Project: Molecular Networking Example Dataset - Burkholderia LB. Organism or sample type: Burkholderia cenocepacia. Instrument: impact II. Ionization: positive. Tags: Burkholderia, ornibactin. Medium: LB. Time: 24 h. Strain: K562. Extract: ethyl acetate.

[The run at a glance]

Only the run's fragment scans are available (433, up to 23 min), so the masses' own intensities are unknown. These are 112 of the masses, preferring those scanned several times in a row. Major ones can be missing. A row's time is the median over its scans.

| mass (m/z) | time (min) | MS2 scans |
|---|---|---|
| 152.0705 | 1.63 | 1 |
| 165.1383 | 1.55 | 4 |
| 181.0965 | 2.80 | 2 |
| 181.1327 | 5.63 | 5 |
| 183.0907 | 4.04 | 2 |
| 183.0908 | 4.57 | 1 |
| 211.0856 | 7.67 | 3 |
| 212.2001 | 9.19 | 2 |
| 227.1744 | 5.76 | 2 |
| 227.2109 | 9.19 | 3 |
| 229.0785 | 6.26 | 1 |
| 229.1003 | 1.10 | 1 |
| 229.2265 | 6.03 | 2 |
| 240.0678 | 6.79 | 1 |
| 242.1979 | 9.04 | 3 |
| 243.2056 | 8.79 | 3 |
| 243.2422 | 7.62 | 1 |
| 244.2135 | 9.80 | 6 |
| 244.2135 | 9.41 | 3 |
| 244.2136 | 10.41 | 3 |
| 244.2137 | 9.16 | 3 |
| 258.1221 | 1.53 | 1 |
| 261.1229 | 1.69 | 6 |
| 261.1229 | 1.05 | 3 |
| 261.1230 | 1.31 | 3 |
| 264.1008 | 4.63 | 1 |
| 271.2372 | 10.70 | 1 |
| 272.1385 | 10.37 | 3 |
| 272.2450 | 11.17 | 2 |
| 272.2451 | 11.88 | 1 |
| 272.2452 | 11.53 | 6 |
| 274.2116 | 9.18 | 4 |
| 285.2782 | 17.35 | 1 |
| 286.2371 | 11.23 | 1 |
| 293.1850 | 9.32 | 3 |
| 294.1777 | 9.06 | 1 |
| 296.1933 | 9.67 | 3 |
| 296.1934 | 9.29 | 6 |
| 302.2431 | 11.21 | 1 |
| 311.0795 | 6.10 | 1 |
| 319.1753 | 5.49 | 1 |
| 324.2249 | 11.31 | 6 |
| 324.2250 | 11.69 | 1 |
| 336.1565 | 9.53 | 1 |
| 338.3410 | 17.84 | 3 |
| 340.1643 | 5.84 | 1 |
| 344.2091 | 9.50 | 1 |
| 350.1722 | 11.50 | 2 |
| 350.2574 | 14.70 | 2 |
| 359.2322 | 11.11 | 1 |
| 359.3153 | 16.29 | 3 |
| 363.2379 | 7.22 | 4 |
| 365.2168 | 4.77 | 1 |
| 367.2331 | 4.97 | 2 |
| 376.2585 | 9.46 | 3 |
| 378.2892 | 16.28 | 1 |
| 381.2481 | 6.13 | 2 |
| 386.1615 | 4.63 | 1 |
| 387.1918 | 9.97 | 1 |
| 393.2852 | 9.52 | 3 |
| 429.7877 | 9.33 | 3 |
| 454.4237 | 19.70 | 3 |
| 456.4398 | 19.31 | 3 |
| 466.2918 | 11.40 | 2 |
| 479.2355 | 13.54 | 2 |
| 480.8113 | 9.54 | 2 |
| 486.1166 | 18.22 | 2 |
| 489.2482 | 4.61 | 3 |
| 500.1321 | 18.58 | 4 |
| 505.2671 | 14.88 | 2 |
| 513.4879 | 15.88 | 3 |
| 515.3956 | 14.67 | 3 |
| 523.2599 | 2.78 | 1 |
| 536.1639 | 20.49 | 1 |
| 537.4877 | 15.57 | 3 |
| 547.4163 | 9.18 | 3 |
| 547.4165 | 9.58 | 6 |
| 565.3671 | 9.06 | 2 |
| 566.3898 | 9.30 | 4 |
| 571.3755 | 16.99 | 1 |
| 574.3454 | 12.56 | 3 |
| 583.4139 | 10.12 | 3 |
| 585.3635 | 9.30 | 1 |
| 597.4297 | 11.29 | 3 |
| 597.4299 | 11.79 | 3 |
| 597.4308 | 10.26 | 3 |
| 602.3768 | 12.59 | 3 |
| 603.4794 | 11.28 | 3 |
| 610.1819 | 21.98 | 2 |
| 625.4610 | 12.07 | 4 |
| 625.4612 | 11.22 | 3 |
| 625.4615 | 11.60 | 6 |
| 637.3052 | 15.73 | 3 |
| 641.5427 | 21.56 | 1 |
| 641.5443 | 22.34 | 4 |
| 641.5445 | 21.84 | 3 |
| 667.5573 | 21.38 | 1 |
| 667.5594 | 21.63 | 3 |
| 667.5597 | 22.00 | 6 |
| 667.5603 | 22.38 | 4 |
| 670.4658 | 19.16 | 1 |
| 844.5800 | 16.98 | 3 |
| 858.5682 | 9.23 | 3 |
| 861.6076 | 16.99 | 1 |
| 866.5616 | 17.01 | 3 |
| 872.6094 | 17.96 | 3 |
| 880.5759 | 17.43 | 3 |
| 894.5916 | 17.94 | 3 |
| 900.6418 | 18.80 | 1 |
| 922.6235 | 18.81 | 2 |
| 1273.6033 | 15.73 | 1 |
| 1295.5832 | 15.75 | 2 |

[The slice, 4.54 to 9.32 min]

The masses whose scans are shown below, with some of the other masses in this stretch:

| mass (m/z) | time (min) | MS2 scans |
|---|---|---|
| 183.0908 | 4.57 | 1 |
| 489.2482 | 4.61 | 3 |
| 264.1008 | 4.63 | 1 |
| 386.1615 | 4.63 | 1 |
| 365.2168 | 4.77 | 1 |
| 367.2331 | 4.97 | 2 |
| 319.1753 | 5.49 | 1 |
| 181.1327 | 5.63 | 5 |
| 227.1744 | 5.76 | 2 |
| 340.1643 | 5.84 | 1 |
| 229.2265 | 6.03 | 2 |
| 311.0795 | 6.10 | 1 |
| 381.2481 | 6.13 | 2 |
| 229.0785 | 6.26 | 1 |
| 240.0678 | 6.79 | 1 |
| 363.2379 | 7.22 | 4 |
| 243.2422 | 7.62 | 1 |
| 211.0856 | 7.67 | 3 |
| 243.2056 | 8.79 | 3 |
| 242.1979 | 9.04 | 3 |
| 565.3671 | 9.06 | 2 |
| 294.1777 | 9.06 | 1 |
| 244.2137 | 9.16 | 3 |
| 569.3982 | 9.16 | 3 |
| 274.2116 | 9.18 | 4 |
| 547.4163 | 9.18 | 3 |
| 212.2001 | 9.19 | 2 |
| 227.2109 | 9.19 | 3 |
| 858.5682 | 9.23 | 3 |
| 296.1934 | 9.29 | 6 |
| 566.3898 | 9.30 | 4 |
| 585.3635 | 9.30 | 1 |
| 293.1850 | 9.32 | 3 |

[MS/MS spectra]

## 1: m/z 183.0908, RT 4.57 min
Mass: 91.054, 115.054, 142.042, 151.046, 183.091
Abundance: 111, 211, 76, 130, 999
Ion C12H11N2+, likely [M+H]+ of C12H10N2; structure open. Confidence 0.98.
Possible structures for C12H10N2 [M+H]+ (probability):
  Harman, Cc1nccc2c1[nH]c1ccccc12 (0.27)
  11bH-pyrazino[2,1-a]isoquinoline, C1=CN2C=Cc3ccccc3C2C=N1 (0.06)
  something else (0.67)
Annotated peaks:
  183.091 C12H11N2+ precursor
  115.054 C9H7+ (C3H4N2 lost)
  91.054 C7H7+ (C5H4N2 lost)

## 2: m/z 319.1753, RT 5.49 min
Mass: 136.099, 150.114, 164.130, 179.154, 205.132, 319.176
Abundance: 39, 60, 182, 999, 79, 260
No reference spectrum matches. Formula candidates: C16H23N4O3+ 0.71. Top candidate: [M+H]+ of C16H22N4O3. Under C16H23N4O3+: fragments: 205.132 C12H17N2O+, 179.154 C11H19N2+.

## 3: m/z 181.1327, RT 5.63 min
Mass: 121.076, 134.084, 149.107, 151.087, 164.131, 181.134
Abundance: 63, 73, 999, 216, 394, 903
Ion C10H17N2O+, likely [M+H]+ of C10H16N2O; structure open. Confidence 0.89.
Possible structures for C10H16N2O [M+H]+ (probability):
  1-oxido-2,5-di(propan-2-yl)pyrazin-1-ium, CC(C)c1c[n+]([O-])c(C(C)C)cn1 (0.36)
  something else (0.64)
Annotated peaks:
  181.134 C10H17N2O+ precursor
  164.131 C10H16N2+•
  151.087 C8H11N2O+ (C2H6 lost)
  149.107 C9H13N2+ (CH4O lost)
  121.076 C7H9N2+ (C3H8O lost)

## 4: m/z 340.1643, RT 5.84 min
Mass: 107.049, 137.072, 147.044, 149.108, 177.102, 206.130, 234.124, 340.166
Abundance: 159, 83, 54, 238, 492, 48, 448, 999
Ion formula probably C19H22N3O3+. Confidence 0.63.
Annotated peaks:
  340.166 C19H22N3O3+ precursor
  177.102 C10H13N2O+
  147.044 C9H7O2+
  137.072 C7H9N2O+
  107.049 C7H7O+

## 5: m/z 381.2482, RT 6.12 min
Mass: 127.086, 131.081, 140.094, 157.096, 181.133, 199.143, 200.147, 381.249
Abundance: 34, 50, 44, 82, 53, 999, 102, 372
Ion formula probably C19H33N4O4+. Confidence 0.66.
Annotated peaks:
  381.249 C19H33N4O4+ precursor
  199.143 C10H19N2O2+
  181.133 C10H17N2O+
  157.096 C7H13N2O2+
  131.081 C5H11N2O2+

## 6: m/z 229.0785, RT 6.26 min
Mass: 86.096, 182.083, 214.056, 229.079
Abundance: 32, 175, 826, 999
Ion C13H13N2S+, likely [M+H]+ of C13H12N2S; structure open. Confidence 0.99.
Possible structures for C13H12N2S [M+H]+ (probability):
  1-methyl-4-methylthio-beta-carboline, CSc1cnc(C)c2[nH]c3ccccc3c12 (0.12)
  10-methyl-3-phenothiazinamine, CN1c2ccccc2Sc2cc(N)ccc21 (0.07)
  something else (0.81)
Annotated peaks:
  229.079 C13H13N2S+ precursor
  214.056 C12H10N2S+•
  182.083 C12H10N2+•

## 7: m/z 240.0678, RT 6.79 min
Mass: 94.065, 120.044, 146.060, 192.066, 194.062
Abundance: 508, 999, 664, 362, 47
Ion C11H14NO3S+, likely [M+H]+ of C11H13NO3S; structure open. Confidence 0.75. Class: Organooxygen compounds.
Possible structures for C11H13NO3S [M+H]+ (probability):
  Thiobutacin, CSC(CC(=O)c1ccccc1N)C(=O)O (0.44)
  something else (0.56)
Annotated peaks:
  194.062 C10H12NOS+ (CH2O2 lost)
  192.066 C10H10NO3+ (CH4S lost)
  146.060 C9H8NO+ (C2H6O2S lost)
  120.044 C7H6NO+
  94.065 C6H8N+

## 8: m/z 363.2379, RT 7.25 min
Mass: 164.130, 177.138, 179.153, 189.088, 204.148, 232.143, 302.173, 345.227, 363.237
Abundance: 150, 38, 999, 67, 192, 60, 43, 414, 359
Ion formula probably C19H31N4O3+. Confidence 0.66.
Annotated peaks:
  363.237 C19H31N4O3+ precursor
  345.227 C19H29N4O2+ (H2O lost)
  232.143 C13H18N3O+
  204.148 C12H18N3+
  179.153 C11H19N2+
  164.130 C10H16N2+•

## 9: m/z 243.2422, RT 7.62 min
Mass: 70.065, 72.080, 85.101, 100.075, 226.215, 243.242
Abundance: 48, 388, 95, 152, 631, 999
Ion C14H31N2O+, likely [M+H]+ of C14H30N2O; structure open. Confidence 0.99.
Annotated peaks:
  243.242 C14H31N2O+ precursor
  226.215 C14H28NO+ (NH3 lost)
  100.075 C5H10NO+
  85.101 C6H13+
  72.080 C4H10N+
  70.065 C4H8N+

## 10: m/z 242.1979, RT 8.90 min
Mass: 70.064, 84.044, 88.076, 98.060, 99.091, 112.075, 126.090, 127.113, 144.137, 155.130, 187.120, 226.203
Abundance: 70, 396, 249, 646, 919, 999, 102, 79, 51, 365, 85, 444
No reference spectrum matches. Formula candidates: C11H24N5O+ 0.14. Low-mass fragments fit 99.091 C5H11N2+.

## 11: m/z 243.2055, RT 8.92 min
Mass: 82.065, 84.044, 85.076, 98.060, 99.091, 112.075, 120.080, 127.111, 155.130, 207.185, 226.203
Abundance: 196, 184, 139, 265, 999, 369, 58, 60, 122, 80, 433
Ion formula probably C13H27N2O2+. This scan alone may not settle the call. Confidence 0.71.
Annotated peaks:
  207.185 C13H23N2+ (2 H2O lost)
  127.111 C8H15O+
  120.080 C8H10N+
  112.075 C6H10NO+
  99.091 C5H11N2+
  98.060 C5H8NO+
  85.076 C4H9N2+
  84.044 C4H6NO+
  82.065 C5H8N+

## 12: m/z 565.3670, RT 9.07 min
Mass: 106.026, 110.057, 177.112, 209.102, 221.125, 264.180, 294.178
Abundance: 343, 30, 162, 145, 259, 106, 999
Ion formula probably C26H50N6NaO6+. Confidence 0.66.
Annotated peaks:
  106.026 C4H5NNaO+

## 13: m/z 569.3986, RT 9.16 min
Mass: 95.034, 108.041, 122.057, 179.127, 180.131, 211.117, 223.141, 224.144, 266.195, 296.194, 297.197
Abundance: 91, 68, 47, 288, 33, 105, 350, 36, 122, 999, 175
Ion formula probably C26H54N6NaO6+. Confidence 0.76.
Annotated peaks:
  122.057 C5H9NNaO+
  108.041 C4H7NNaO+

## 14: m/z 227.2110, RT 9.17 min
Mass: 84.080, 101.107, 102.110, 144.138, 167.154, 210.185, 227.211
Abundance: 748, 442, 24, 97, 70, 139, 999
Composition C13H27N2O+; not identified further. Confidence 1.00.
Annotated peaks:
  227.211 C13H27N2O+ precursor
  210.185 C13H24NO+ (NH3 lost)
  167.154 C10H19N2+ (C3H8O lost)
  144.138 C8H18NO+ (C5H9N lost)
  101.107 C5H13N2+
  84.080 C5H10N+

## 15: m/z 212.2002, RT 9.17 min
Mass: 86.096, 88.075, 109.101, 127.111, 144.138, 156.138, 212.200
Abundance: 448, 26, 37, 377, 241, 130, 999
Ion C13H26NO+, likely [M+H]+ of C13H25NO; structure open. Confidence 0.94.
Possible structures for C13H25NO [M+H]+ (probability):
  C=CCCCNC(=O)CCCCCCC (in silico) (0.12)
  1-(2-methylpyrrolidin-1-yl)octan-1-one, CCCCCCCC(=O)N1CCCC1C (0.04)
  something else (0.84)
Annotated peaks:
  212.200 C13H26NO+ precursor
  156.138 C9H18NO+ (C4H8 lost)
  144.138 C8H18NO+ (C5H8 lost)
  127.111 C8H15O+ (C5H11N lost)
  109.101 C8H13+
  88.075 C4H10NO+
  86.096 C5H12N+

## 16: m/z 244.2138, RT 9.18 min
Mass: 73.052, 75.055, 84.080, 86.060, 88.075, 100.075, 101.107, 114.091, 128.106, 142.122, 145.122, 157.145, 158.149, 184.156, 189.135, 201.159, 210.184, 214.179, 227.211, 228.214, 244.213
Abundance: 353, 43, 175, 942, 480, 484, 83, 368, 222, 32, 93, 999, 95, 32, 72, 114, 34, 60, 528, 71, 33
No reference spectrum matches. Formula: undetermined. Low-mass fragments fit 101.107 C5H13N2+.

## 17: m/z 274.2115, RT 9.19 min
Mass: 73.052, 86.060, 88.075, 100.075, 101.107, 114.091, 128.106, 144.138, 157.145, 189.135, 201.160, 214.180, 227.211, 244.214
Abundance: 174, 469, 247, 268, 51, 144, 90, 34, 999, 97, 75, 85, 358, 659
C13H27N3O3, seen as [M+H]+. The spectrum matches Fragin, CCCCCCCC(=O)NCC(C(C)C)[N+]([O-])=NO (MSI level 2). Class: Organonitrogen compounds.
Annotated peaks:
  214.180 C12H24NO2+ (CH4N2O lost)
  201.160 C10H21N2O2+ (C3H7NO lost)
  144.138 C8H18NO+ (piece *NC(=O)CCCCCCC)
  128.106 C7H14NO+
  114.091 C6H12NO+
  101.107 C5H13N2+
  100.075 C5H10NO+
  88.075 C4H10NO+
  86.060 C4H8NO+

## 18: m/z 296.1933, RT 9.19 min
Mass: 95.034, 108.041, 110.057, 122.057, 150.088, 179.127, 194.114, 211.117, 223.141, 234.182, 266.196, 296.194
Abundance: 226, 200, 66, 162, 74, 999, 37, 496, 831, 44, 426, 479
[M+Na]+ of C13H27N3O3, probably Fragin, CCCCCCCC(=O)NCC(C(C)C)[N+]([O-])=NO. This ion alone may not settle the call. Confidence 0.77.
Annotated peaks:
  296.194 C13H27N3NaO3+ precursor
  223.141 C10H20N2NaO2+ (C3H7NO lost)
  150.088 C7H13NNaO+
  122.057 C5H9NNaO+
  110.057 C4H9NNaO+
  108.041 C4H7NNaO+

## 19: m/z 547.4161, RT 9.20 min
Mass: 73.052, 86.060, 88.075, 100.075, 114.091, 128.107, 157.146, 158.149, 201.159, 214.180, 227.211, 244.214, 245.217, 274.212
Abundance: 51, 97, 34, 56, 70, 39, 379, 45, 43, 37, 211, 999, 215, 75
Appears at about the same time as scan 17, and together they fit one molecule, C13H27N3O3, as [M+H]+ there and [2M+H]+ here. The ion is then C26H55N6O6+.
Annotated peaks:
  274.212 C13H28N3O3+
  227.211 C13H27N2O+
  201.159 C10H21N2O2+
  114.091 C6H12NO+
  100.075 C5H10NO+
  86.060 C4H8NO+

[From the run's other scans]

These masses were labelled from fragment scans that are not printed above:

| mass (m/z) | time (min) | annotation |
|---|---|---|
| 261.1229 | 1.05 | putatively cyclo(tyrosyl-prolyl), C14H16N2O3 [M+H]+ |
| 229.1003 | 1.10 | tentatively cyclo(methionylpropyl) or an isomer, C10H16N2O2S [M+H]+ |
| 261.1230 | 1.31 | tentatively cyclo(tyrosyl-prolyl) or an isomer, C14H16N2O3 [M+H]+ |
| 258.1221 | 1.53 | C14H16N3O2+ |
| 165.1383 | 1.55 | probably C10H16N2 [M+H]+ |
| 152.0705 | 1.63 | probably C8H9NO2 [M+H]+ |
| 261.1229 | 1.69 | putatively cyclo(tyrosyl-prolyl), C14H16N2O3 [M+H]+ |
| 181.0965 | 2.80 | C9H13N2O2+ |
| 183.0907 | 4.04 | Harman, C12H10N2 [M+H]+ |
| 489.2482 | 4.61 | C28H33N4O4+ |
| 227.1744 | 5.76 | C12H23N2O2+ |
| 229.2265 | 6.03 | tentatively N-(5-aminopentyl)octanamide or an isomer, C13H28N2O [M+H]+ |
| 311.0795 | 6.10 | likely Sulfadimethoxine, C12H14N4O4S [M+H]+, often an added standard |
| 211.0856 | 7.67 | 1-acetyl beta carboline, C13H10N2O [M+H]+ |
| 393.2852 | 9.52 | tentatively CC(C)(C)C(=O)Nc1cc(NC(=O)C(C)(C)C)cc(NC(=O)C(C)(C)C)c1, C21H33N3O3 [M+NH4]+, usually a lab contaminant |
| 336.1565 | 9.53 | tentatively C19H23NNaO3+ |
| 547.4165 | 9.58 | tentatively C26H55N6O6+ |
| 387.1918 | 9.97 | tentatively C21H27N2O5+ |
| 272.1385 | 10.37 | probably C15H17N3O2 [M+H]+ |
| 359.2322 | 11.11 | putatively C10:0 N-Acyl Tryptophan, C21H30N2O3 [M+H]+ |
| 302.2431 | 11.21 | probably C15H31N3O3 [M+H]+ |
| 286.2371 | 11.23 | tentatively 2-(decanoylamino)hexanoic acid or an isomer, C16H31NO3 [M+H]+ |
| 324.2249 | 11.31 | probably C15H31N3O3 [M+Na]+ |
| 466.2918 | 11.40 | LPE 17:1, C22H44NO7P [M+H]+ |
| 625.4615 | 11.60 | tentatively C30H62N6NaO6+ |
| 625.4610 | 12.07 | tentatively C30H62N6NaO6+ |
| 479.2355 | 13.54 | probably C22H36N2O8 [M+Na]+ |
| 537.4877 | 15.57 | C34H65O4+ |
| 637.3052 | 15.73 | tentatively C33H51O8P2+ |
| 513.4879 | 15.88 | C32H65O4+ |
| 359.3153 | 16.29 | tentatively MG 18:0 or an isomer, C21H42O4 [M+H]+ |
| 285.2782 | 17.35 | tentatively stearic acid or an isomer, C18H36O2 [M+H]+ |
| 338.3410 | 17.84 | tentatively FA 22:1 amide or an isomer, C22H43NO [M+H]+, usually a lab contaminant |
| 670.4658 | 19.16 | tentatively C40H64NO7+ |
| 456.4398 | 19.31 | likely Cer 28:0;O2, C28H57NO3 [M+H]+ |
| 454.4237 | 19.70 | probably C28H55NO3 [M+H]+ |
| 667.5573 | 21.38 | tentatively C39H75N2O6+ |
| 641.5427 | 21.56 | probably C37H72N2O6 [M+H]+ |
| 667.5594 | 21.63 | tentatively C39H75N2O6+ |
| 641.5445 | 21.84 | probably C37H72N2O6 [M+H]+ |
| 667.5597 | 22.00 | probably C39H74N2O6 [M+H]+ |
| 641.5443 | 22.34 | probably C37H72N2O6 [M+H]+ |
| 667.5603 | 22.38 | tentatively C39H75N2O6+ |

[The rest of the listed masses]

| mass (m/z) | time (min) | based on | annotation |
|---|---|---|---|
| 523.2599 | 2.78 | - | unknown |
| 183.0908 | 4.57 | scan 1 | probably C12H10N2 [M+H]+ |
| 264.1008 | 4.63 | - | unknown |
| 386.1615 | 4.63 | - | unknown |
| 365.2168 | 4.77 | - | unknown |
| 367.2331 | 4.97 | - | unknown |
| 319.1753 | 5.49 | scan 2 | unknown |
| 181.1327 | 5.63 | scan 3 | probably C10H16N2O [M+H]+ |
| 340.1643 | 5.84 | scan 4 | tentatively C19H22N3O3+ |
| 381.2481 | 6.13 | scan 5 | tentatively C19H33N4O4+ |
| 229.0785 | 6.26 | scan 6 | probably C13H12N2S [M+H]+ |
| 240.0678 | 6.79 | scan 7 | probably C11H13NO3S [M+H]+ |
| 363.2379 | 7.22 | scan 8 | tentatively C19H31N4O3+ |
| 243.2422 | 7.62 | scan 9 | probably C14H30N2O [M+H]+ |
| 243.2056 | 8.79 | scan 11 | tentatively C13H27N2O2+ |
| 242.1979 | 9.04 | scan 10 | unknown |
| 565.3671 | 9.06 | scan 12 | tentatively C26H50N6NaO6+ |
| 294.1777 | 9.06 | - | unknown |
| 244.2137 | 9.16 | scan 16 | unknown |
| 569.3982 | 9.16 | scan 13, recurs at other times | tentatively C26H54N6NaO6+ (perhaps background, or a peak's tail) |
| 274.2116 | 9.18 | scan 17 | putatively Fragin, C13H27N3O3 [M+H]+ |
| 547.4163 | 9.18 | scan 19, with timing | probably [2M+H]+ of the molecule that gives 274.2116 (putatively Fragin) |
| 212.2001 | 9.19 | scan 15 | probably C13H25NO [M+H]+ |
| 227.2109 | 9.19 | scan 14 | C13H27N2O+ |
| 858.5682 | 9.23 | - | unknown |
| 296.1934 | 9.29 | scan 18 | likely Fragin, C13H27N3O3 [M+Na]+ |
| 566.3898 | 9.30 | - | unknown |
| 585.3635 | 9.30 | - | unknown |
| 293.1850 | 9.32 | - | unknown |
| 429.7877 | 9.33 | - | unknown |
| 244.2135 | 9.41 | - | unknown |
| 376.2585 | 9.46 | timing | probably [M+H]+ of the molecule that gives 393.2852 (C21H33N3O3), usually a lab contaminant |
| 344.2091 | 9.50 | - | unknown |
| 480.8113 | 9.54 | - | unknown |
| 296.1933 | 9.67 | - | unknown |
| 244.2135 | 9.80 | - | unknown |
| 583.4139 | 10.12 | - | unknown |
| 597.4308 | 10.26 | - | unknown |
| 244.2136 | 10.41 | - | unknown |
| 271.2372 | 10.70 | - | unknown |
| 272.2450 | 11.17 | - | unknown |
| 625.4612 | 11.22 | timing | probably [2M+Na]+ of the molecule that gives 302.2431 (C15H31N3O3) |
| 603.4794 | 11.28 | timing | probably [2M+H]+ of the molecule that gives 302.2431 (C15H31N3O3) |
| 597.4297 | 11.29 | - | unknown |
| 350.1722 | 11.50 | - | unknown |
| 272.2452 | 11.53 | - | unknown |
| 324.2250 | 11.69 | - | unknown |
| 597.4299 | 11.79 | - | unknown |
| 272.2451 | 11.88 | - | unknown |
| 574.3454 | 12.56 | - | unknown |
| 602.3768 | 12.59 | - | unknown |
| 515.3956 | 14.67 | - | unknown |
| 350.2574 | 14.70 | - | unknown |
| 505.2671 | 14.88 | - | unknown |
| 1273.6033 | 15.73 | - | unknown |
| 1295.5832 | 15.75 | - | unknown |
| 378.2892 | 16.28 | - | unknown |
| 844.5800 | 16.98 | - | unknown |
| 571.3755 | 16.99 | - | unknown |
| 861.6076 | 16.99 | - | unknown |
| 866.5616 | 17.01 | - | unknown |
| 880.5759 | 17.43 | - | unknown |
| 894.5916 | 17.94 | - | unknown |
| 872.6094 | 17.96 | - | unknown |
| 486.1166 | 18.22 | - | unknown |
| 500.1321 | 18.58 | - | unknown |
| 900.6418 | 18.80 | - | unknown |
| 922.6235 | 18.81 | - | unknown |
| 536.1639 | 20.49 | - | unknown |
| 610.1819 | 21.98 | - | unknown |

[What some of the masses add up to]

- At 9.18 min, 2 masses probably come from one molecule, putatively Fragin (C13H27N3O3): 274.2116 [M+H]+ and 547.4163 [2M+H]+.
- At 9.52 min, 2 masses probably come from one molecule, tentatively CC(C)(C)C(=O)Nc1cc(NC(=O)C(C)(C)C)cc(NC(=O)C(C)(C)C)c1 (C21H33N3O3), usually a lab contaminant: 393.2852 [M+NH4]+ and 376.2585 [M+H]+.
- At 11.21 min, 3 masses probably come from one molecule, C15H31N3O3: 302.2431 [M+H]+, 603.4794 [2M+H]+ and 625.4612 [2M+Na]+.